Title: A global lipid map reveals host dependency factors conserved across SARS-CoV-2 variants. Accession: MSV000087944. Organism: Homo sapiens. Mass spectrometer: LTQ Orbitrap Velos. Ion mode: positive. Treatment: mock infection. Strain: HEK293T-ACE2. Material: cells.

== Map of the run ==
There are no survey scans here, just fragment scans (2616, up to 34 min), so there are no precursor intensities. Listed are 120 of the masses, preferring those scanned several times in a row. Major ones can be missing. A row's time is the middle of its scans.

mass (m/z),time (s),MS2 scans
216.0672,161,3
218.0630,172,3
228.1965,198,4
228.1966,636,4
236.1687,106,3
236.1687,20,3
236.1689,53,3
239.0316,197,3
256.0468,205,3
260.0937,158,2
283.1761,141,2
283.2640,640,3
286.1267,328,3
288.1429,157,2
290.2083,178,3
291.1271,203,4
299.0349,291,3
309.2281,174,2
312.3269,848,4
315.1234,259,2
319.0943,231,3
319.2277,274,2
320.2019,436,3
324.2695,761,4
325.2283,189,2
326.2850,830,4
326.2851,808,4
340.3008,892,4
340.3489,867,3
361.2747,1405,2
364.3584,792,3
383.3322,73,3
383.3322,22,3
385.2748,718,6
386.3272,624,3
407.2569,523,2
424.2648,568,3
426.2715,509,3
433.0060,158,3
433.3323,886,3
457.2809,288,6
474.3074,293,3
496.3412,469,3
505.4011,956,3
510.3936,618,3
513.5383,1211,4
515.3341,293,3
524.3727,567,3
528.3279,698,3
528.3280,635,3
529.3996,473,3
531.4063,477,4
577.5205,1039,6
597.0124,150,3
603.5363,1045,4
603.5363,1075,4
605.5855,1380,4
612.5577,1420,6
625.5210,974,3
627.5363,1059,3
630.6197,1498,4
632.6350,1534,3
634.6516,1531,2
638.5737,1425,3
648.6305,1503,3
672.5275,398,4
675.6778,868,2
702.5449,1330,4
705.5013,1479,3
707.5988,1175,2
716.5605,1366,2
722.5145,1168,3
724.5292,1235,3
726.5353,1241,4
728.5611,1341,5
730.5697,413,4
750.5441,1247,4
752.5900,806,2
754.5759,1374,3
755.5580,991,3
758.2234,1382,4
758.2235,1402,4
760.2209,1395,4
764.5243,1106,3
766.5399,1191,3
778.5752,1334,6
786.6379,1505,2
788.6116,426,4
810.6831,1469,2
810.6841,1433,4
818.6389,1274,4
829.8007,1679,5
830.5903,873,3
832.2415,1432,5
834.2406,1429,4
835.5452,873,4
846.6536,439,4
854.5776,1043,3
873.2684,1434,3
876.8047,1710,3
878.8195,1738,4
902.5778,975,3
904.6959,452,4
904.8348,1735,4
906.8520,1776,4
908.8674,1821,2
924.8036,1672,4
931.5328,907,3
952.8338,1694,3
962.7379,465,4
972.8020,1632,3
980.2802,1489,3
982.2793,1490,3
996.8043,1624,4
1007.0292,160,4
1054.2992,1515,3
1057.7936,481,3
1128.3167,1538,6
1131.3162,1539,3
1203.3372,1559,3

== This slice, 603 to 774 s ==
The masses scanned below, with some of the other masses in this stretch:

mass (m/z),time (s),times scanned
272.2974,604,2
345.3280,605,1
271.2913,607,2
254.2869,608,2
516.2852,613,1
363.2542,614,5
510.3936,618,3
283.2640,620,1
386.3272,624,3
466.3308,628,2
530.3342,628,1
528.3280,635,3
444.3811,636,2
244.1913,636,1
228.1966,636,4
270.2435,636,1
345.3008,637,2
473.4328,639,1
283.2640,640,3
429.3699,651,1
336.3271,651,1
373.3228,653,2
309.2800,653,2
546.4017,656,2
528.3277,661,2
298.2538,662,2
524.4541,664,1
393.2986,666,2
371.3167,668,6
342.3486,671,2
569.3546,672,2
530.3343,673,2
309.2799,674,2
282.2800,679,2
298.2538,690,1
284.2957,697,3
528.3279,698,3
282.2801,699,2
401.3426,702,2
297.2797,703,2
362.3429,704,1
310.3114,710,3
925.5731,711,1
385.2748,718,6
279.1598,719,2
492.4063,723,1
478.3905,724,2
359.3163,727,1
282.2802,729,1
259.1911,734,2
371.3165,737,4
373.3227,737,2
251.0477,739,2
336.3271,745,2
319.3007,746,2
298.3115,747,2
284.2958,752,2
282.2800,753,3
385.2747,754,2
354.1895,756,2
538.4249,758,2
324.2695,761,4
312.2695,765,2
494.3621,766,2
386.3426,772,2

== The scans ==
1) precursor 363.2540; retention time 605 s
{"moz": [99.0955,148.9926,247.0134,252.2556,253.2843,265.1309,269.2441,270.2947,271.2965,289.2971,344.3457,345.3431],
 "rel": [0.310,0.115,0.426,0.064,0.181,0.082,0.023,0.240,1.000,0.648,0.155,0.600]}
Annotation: Composition C22H35O4+; not identified further. A better scan would help confirm this. Some main peaks are unassigned, so the spectrum may be mixed.

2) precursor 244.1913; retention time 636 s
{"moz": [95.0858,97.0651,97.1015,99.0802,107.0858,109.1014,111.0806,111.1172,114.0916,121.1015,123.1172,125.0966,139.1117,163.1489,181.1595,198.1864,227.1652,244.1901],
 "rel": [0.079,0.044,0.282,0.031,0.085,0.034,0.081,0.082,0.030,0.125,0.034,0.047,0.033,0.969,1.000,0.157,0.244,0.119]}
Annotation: Composition C13H26NO3+; not identified further. Confidence 1.00.
Peak formulas, by exact mass:
- m/z 95.0858 C7H11+
- m/z 97.0651 C6H9O+
- m/z 97.1015 C7H13+
- m/z 107.0858 C8H11+
- m/z 111.0806 C7H11O+
- m/z 111.1172 C8H15+
- m/z 121.1015 C9H13+
- m/z 125.0966 C8H13O+
- m/z 163.1489 C12H19+
- m/z 181.1595 C12H21O+
- m/z 198.1864 C12H24NO+
- m/z 227.1652 C13H23O3+
- m/z 244.1901 C13H26NO3+ precursor

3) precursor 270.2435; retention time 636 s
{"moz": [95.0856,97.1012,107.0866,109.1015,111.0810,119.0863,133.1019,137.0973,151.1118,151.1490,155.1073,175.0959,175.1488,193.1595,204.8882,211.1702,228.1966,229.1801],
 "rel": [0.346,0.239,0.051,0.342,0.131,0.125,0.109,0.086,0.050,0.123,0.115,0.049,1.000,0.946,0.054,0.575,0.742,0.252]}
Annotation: Composition C16H32NO2+; not identified further. Confidence 0.99.
Peak formulas, by exact mass:
- m/z 95.0856 C7H11+
- m/z 97.1012 C7H13+
- m/z 107.0866 C8H11+
- m/z 109.1015 C8H13+
- m/z 111.0810 C7H11O+
- m/z 119.0863 C9H11+
- m/z 133.1019 C10H13+
- m/z 137.0973 C9H13O+
- m/z 151.1490 C11H19+
- m/z 155.1073 C9H15O2+
- m/z 175.1488 C13H19+
- m/z 193.1595 C13H21O+
- m/z 211.1702 C13H23O2+
- m/z 228.1966 C13H26NO2+

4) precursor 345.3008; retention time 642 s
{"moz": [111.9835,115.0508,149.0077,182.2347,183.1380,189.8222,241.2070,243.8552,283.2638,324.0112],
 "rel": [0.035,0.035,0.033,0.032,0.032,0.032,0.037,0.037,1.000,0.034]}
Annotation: Composition C20H41O4+; not identified further. Confidence 0.94.
Peak formulas, by exact mass:
- m/z 283.2638 C18H35O2+
Ranked candidates for C20H40O4 [M+H]+:
- 2-(2-hydroxyethoxy)ethyl hexadecanoate, CCCCCCCCCCCCCCCC(=O)OCCOCCO, p=0.36
- 14-(1-hydroxyethoxy)-3,3,14-trimethylpentadecanoic acid, CC(O)OC(C)(C)CCCCCCCCCCC(C)(C)CC(=O)O, p=0.07
- other, p=0.57

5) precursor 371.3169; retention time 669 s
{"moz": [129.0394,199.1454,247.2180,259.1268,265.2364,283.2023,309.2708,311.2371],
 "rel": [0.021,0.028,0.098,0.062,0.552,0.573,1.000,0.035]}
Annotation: Composition C22H43O4+; not identified further. A better scan would help confirm this. Some main peaks are unassigned, so the spectrum may be mixed.

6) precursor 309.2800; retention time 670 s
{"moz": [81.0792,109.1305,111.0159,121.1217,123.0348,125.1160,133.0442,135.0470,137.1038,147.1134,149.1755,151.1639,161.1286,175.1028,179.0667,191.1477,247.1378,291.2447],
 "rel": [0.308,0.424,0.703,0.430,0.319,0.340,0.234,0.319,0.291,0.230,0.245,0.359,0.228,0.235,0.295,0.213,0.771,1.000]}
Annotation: Tentative composition C20H37O2+. A better scan would help confirm this. Some main peaks are unassigned, so the spectrum may be mixed.

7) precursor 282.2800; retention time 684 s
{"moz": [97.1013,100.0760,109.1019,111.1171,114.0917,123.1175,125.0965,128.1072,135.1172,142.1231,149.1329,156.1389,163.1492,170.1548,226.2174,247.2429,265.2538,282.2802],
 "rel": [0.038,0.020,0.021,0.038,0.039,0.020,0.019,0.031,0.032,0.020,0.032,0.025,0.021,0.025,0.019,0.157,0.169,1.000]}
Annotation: Tentatively the lipid FA 18:1 amide (C18H35NO, [M+H]+). Confidence 0.56.
Peak formulas, by exact mass:
- m/z 97.1013 C7H13+
- m/z 100.0760 C5H10NO+
- m/z 109.1019 C8H13+
- m/z 111.1171 C8H15+
- m/z 114.0917 C6H12NO+
- m/z 123.1175 C9H15+
- m/z 125.0965 C8H13O+
- m/z 128.1072 C7H14NO+
- m/z 135.1172 C10H15+
- m/z 142.1231 C8H16NO+
- m/z 149.1329 C11H17+
- m/z 156.1389 C9H18NO+
- m/z 170.1548 C10H20NO+
- m/z 226.2174 C14H28NO+
- m/z 247.2429 C18H31+
- m/z 265.2538 C18H33O+
- m/z 282.2802 C18H36NO+ precursor

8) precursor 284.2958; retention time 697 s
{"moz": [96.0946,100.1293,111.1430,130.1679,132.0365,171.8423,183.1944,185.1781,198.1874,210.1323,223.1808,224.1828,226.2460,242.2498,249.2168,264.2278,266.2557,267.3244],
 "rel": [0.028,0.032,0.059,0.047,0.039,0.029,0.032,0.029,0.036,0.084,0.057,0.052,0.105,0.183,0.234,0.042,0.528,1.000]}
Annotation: Tentative composition C18H38NO+. Some main peaks are unassigned, so the spectrum may be mixed.

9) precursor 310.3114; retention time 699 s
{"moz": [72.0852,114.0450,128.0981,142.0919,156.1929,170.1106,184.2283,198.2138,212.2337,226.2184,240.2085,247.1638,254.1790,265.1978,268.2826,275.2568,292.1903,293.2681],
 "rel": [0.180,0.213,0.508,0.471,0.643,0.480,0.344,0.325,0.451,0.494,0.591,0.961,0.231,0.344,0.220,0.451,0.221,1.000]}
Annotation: Tentative composition C20H40NO+. Some main peaks are unassigned, so the spectrum may be mixed.

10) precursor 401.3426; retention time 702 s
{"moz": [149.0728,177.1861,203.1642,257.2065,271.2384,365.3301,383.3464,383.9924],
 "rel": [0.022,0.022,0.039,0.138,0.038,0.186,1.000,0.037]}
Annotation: Composition C27H45O2+; not identified further. A better scan would help confirm this. Some main peaks are unassigned, so the spectrum may be mixed.

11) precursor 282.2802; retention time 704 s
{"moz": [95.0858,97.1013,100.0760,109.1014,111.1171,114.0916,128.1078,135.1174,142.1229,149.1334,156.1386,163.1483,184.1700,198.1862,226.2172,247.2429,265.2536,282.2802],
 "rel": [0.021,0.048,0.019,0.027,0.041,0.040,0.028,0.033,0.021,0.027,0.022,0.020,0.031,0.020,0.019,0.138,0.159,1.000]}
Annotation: Tentatively the lipid FA 18:1 amide (C18H35NO, [M+H]+). Confidence 0.60.
Peak formulas, by exact mass:
- m/z 95.0858 C7H11+
- m/z 97.1013 C7H13+
- m/z 100.0760 C5H10NO+
- m/z 109.1014 C8H13+
- m/z 111.1171 C8H15+
- m/z 114.0916 C6H12NO+
- m/z 128.1078 C7H14NO+
- m/z 135.1174 C10H15+
- m/z 142.1229 C8H16NO+
- m/z 149.1334 C11H17+
- m/z 156.1386 C9H18NO+
- m/z 184.1700 C11H22NO+
- m/z 198.1862 C12H24NO+
- m/z 226.2172 C14H28NO+
- m/z 247.2429 C18H31+
- m/z 265.2536 C18H33O+
- m/z 282.2802 C18H36NO+ precursor

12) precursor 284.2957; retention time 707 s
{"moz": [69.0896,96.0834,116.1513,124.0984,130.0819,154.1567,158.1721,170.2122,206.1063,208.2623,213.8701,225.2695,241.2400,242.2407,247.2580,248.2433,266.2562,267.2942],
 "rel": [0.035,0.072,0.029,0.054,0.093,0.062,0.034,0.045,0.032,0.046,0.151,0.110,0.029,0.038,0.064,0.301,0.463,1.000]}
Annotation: Composition C18H38NO+; not identified further. Some main peaks are unassigned, so the spectrum may be mixed.

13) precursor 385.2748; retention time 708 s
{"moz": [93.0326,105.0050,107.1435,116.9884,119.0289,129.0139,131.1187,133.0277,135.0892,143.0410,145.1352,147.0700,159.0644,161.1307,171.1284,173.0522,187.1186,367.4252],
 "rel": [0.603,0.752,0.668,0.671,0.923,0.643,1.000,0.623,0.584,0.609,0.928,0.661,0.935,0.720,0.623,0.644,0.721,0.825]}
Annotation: Composition C25H37O3+; not identified further. A better scan would help confirm this. Some main peaks are unassigned, so the spectrum may be mixed.

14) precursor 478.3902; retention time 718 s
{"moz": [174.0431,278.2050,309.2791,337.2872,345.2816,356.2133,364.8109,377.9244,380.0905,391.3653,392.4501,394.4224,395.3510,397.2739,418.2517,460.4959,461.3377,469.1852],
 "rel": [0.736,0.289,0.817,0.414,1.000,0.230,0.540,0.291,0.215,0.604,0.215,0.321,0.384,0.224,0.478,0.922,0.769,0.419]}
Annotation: Tentative composition C29H52NO4+. Some main peaks are unassigned, so the spectrum may be mixed.

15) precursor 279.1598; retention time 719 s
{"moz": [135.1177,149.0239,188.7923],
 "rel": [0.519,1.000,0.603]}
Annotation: C16H23O4+; most likely C16H22O4 as [M+H]+. No structure assigned. Confidence 0.77.
Peak formulas, by exact mass:
- m/z 135.1177 C10H15+
- m/z 149.0239 C8H5O3+
Ranked candidates for C16H22O4 [M+H]+:
- Dibutyl phthalate, CCCCOC(=O)c1ccccc1C(=O)OCCCC, p=0.17
- Diisobutyl phthalate, CC(C)COC(=O)c1ccccc1C(=O)OCC(C)C, p=0.04
- Octyl hydrogen phthalate, CCCCCCCCOC(=O)c1ccccc1C(=O)O, p=0.04
- other, p=0.75

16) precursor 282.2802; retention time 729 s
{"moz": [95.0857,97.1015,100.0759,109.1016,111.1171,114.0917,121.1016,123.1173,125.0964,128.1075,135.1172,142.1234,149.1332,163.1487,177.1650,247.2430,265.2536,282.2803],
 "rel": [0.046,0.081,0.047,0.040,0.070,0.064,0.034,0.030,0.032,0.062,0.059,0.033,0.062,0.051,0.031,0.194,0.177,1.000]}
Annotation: Tentatively the lipid FA 18:1 amide (C18H35NO, [M+H]+). Confidence 0.61.
Peak formulas, by exact mass:
- m/z 95.0857 C7H11+
- m/z 97.1015 C7H13+
- m/z 100.0759 C5H10NO+
- m/z 109.1016 C8H13+
- m/z 111.1171 C8H15+
- m/z 114.0917 C6H12NO+
- m/z 121.1016 C9H13+
- m/z 123.1173 C9H15+
- m/z 125.0964 C8H13O+
- m/z 128.1075 C7H14NO+
- m/z 135.1172 C10H15+
- m/z 142.1234 C8H16NO+
- m/z 149.1332 C11H17+
- m/z 247.2430 C18H31+
- m/z 265.2536 C18H33O+
- m/z 282.2803 C18H36NO+ precursor

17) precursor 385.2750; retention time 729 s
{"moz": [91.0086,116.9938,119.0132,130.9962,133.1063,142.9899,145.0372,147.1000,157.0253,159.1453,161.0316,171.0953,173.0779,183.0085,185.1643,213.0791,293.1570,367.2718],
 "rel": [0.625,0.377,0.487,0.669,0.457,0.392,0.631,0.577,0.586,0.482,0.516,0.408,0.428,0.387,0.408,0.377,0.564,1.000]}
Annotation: Composition C25H37O3+; not identified further. A better scan would help confirm this. Some main peaks are unassigned, so the spectrum may be mixed.

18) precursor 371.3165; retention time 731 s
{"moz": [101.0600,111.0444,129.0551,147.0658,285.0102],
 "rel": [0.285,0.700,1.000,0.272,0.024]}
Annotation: Likely Di(2-ethylhexyl) adipate, CCCCC(CC)COC(=O)CCCCC(=O)OCC(CC)CCCC (C22H42O4, [M+H]+). Confidence 0.76. Likely class: Fatty Acyls.
Peak formulas, by exact mass:
- m/z 101.0600 C5H9O2+
- m/z 111.0444 C6H7O2+
- m/z 129.0551 C6H9O3+
- m/z 147.0658 C6H11O4+
Ranked candidates for C22H42O4 [M+H]+:
- Di(2-ethylhexyl) adipate, CCCCC(CC)COC(=O)CCCCC(=O)OCC(CC)CCCC, p=0.76
- Dioctyl adipate, CCCCCCCCOC(=O)CCCCC(=O)OCCCCCCCC, p=0.07
- other, p=0.17

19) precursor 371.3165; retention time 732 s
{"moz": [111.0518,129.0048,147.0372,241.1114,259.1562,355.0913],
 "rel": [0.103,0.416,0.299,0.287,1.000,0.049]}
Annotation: Composition C22H43O4+; not identified further. A better scan would help confirm this. Some main peaks are unassigned, so the spectrum may be mixed.

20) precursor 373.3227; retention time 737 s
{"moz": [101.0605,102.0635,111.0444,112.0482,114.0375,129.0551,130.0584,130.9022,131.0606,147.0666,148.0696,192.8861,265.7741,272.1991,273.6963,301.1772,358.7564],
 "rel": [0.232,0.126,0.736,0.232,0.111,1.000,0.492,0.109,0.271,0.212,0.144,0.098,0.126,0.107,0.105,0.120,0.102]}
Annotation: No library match. No formula scored well. Fragments with one fitting formula: 131.0606 C8H7N2+, 129.0551 C6H9O3+, 111.0444 C6H7O2+, 101.0605 C5H9O2+.

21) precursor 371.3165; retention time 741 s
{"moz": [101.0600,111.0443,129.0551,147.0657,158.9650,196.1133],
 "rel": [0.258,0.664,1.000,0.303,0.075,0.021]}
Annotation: Likely Di(2-ethylhexyl) adipate, CCCCC(CC)COC(=O)CCCCC(=O)OCC(CC)CCCC (C22H42O4, [M+H]+). Confidence 0.75.
Peak formulas, by exact mass:
- m/z 101.0600 C5H9O2+
- m/z 111.0443 C6H7O2+
- m/z 129.0551 C6H9O3+
- m/z 147.0657 C6H11O4+
Ranked candidates for C22H42O4 [M+H]+:
- Di(2-ethylhexyl) adipate, CCCCC(CC)COC(=O)CCCCC(=O)OCC(CC)CCCC, p=0.75
- Dioctyl adipate, CCCCCCCCOC(=O)CCCCC(=O)OCCCCCCCC, p=0.07
- other, p=0.18

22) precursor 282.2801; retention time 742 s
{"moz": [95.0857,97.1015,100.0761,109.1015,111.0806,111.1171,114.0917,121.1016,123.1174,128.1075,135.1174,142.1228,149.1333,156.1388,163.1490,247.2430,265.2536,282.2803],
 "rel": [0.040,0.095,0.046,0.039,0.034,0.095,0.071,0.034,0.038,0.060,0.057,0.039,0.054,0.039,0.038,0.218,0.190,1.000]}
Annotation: Tentatively the lipid FA 18:1 amide (C18H35NO, [M+H]+). Confidence 0.61.
Peak formulas, by exact mass:
- m/z 95.0857 C7H11+
- m/z 97.1015 C7H13+
- m/z 100.0761 C5H10NO+
- m/z 109.1015 C8H13+
- m/z 111.0806 C7H11O+
- m/z 111.1171 C8H15+
- m/z 114.0917 C6H12NO+
- m/z 121.1016 C9H13+
- m/z 123.1174 C9H15+
- m/z 128.1075 C7H14NO+
- m/z 135.1174 C10H15+
- m/z 142.1228 C8H16NO+
- m/z 149.1333 C11H17+
- m/z 156.1388 C9H18NO+
- m/z 247.2430 C18H31+
- m/z 265.2536 C18H33O+
- m/z 282.2803 C18H36NO+ precursor

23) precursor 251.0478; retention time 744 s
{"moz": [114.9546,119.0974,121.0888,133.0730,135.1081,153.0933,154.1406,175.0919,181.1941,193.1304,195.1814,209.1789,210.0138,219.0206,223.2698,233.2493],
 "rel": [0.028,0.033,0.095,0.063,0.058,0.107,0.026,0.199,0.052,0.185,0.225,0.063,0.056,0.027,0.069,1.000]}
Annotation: Tentative composition C12H12O4P+. A better scan would help confirm this. Some main peaks are unassigned, so the spectrum may be mixed.

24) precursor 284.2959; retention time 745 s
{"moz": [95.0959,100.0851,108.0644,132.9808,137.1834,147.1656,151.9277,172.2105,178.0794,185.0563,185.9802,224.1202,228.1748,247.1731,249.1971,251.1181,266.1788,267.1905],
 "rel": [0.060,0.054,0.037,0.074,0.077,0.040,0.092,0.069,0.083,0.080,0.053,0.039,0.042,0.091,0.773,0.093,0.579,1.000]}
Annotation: Tentative composition C18H38NO+. Some main peaks are unassigned, so the spectrum may be mixed.

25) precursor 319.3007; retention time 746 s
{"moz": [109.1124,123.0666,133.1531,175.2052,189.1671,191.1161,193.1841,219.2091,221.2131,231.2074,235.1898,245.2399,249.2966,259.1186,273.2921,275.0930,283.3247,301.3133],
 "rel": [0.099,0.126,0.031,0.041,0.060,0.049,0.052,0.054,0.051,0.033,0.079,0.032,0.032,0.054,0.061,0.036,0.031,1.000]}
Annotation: Composition C22H39O+; not identified further. A better scan would help confirm this. Some main peaks are unassigned, so the spectrum may be mixed.

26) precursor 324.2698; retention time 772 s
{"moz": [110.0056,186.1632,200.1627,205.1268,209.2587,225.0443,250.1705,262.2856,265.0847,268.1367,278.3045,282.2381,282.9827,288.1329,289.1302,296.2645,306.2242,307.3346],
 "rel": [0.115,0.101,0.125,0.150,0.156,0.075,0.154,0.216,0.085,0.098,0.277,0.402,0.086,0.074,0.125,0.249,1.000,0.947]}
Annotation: Tentative composition C23H34N+. A better scan would help confirm this. Some main peaks are unassigned, so the spectrum may be mixed.

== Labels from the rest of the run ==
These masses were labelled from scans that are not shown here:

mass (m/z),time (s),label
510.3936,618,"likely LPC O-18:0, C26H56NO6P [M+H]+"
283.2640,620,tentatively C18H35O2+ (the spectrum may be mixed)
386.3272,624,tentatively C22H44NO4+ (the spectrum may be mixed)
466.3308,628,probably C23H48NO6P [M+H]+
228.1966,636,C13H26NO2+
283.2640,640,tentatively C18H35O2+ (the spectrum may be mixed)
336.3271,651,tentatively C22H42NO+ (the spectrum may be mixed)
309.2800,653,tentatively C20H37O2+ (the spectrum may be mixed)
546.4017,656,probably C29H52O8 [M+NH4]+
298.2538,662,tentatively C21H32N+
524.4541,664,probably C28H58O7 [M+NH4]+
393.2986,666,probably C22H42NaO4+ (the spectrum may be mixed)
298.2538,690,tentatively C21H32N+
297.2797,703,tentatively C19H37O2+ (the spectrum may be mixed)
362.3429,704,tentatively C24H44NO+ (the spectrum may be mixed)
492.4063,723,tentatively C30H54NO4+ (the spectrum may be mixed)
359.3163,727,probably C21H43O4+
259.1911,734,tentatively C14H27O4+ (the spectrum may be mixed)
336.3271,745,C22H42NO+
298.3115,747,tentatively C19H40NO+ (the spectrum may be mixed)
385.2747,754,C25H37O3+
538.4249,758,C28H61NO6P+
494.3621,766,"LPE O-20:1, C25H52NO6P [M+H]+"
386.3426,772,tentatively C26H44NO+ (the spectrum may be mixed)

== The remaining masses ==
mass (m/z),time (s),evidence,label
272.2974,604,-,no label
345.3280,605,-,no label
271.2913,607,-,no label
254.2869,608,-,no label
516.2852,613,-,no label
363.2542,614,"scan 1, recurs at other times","probably C22H35O4+ (the spectrum may be mixed) (perhaps background, or a peak's tail)"
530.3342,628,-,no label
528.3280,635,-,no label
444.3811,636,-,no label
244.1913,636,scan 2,C13H26NO3+
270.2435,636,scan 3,C16H32NO2+
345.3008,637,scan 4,C20H41O4+
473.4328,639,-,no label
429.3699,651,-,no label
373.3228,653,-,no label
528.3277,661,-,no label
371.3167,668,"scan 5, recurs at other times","probably C22H43O4+ (the spectrum may be mixed) (perhaps background, or a peak's tail)"
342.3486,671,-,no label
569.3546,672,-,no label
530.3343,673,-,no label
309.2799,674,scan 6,tentatively C20H37O2+ (the spectrum may be mixed)
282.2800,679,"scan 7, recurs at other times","tentatively FA 18:1 amide, C18H35NO [M+H]+, usually a lab contaminant (perhaps background, or a peak's tail)"
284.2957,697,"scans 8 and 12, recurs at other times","tentatively C18H38NO+ (the spectrum may be mixed) (perhaps background, or a peak's tail)"
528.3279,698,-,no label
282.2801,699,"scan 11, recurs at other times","tentatively FA 18:1 amide, C18H35NO [M+H]+, usually a lab contaminant (perhaps background, or a peak's tail)"
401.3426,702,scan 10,probably C27H45O2+ (the spectrum may be mixed)
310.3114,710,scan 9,tentatively C20H40NO+ (the spectrum may be mixed)
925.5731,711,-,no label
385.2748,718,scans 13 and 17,probably C25H37O3+ (the spectrum may be mixed)
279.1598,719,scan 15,probably C16H22O4 [M+H]+
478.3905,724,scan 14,tentatively C29H52NO4+ (the spectrum may be mixed)
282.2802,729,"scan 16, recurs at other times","tentatively FA 18:1 amide, C18H35NO [M+H]+, usually a lab contaminant (perhaps background, or a peak's tail)"
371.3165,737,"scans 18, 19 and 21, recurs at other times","likely Di(2-ethylhexyl) adipate, C22H42O4 [M+H]+, usually a lab contaminant (perhaps background, or a peak's tail)"
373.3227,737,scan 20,no label
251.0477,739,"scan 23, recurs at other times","tentatively C12H12O4P+ (the spectrum may be mixed) (perhaps background, or a peak's tail)"
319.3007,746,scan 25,probably C22H39O+ (the spectrum may be mixed)
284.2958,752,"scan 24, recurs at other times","tentatively C18H38NO+ (the spectrum may be mixed) (perhaps background, or a peak's tail)"
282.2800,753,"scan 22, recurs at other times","tentatively FA 18:1 amide, C18H35NO [M+H]+, usually a lab contaminant (perhaps background, or a peak's tail)"
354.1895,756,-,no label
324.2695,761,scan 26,tentatively C23H34N+ (the spectrum may be mixed)
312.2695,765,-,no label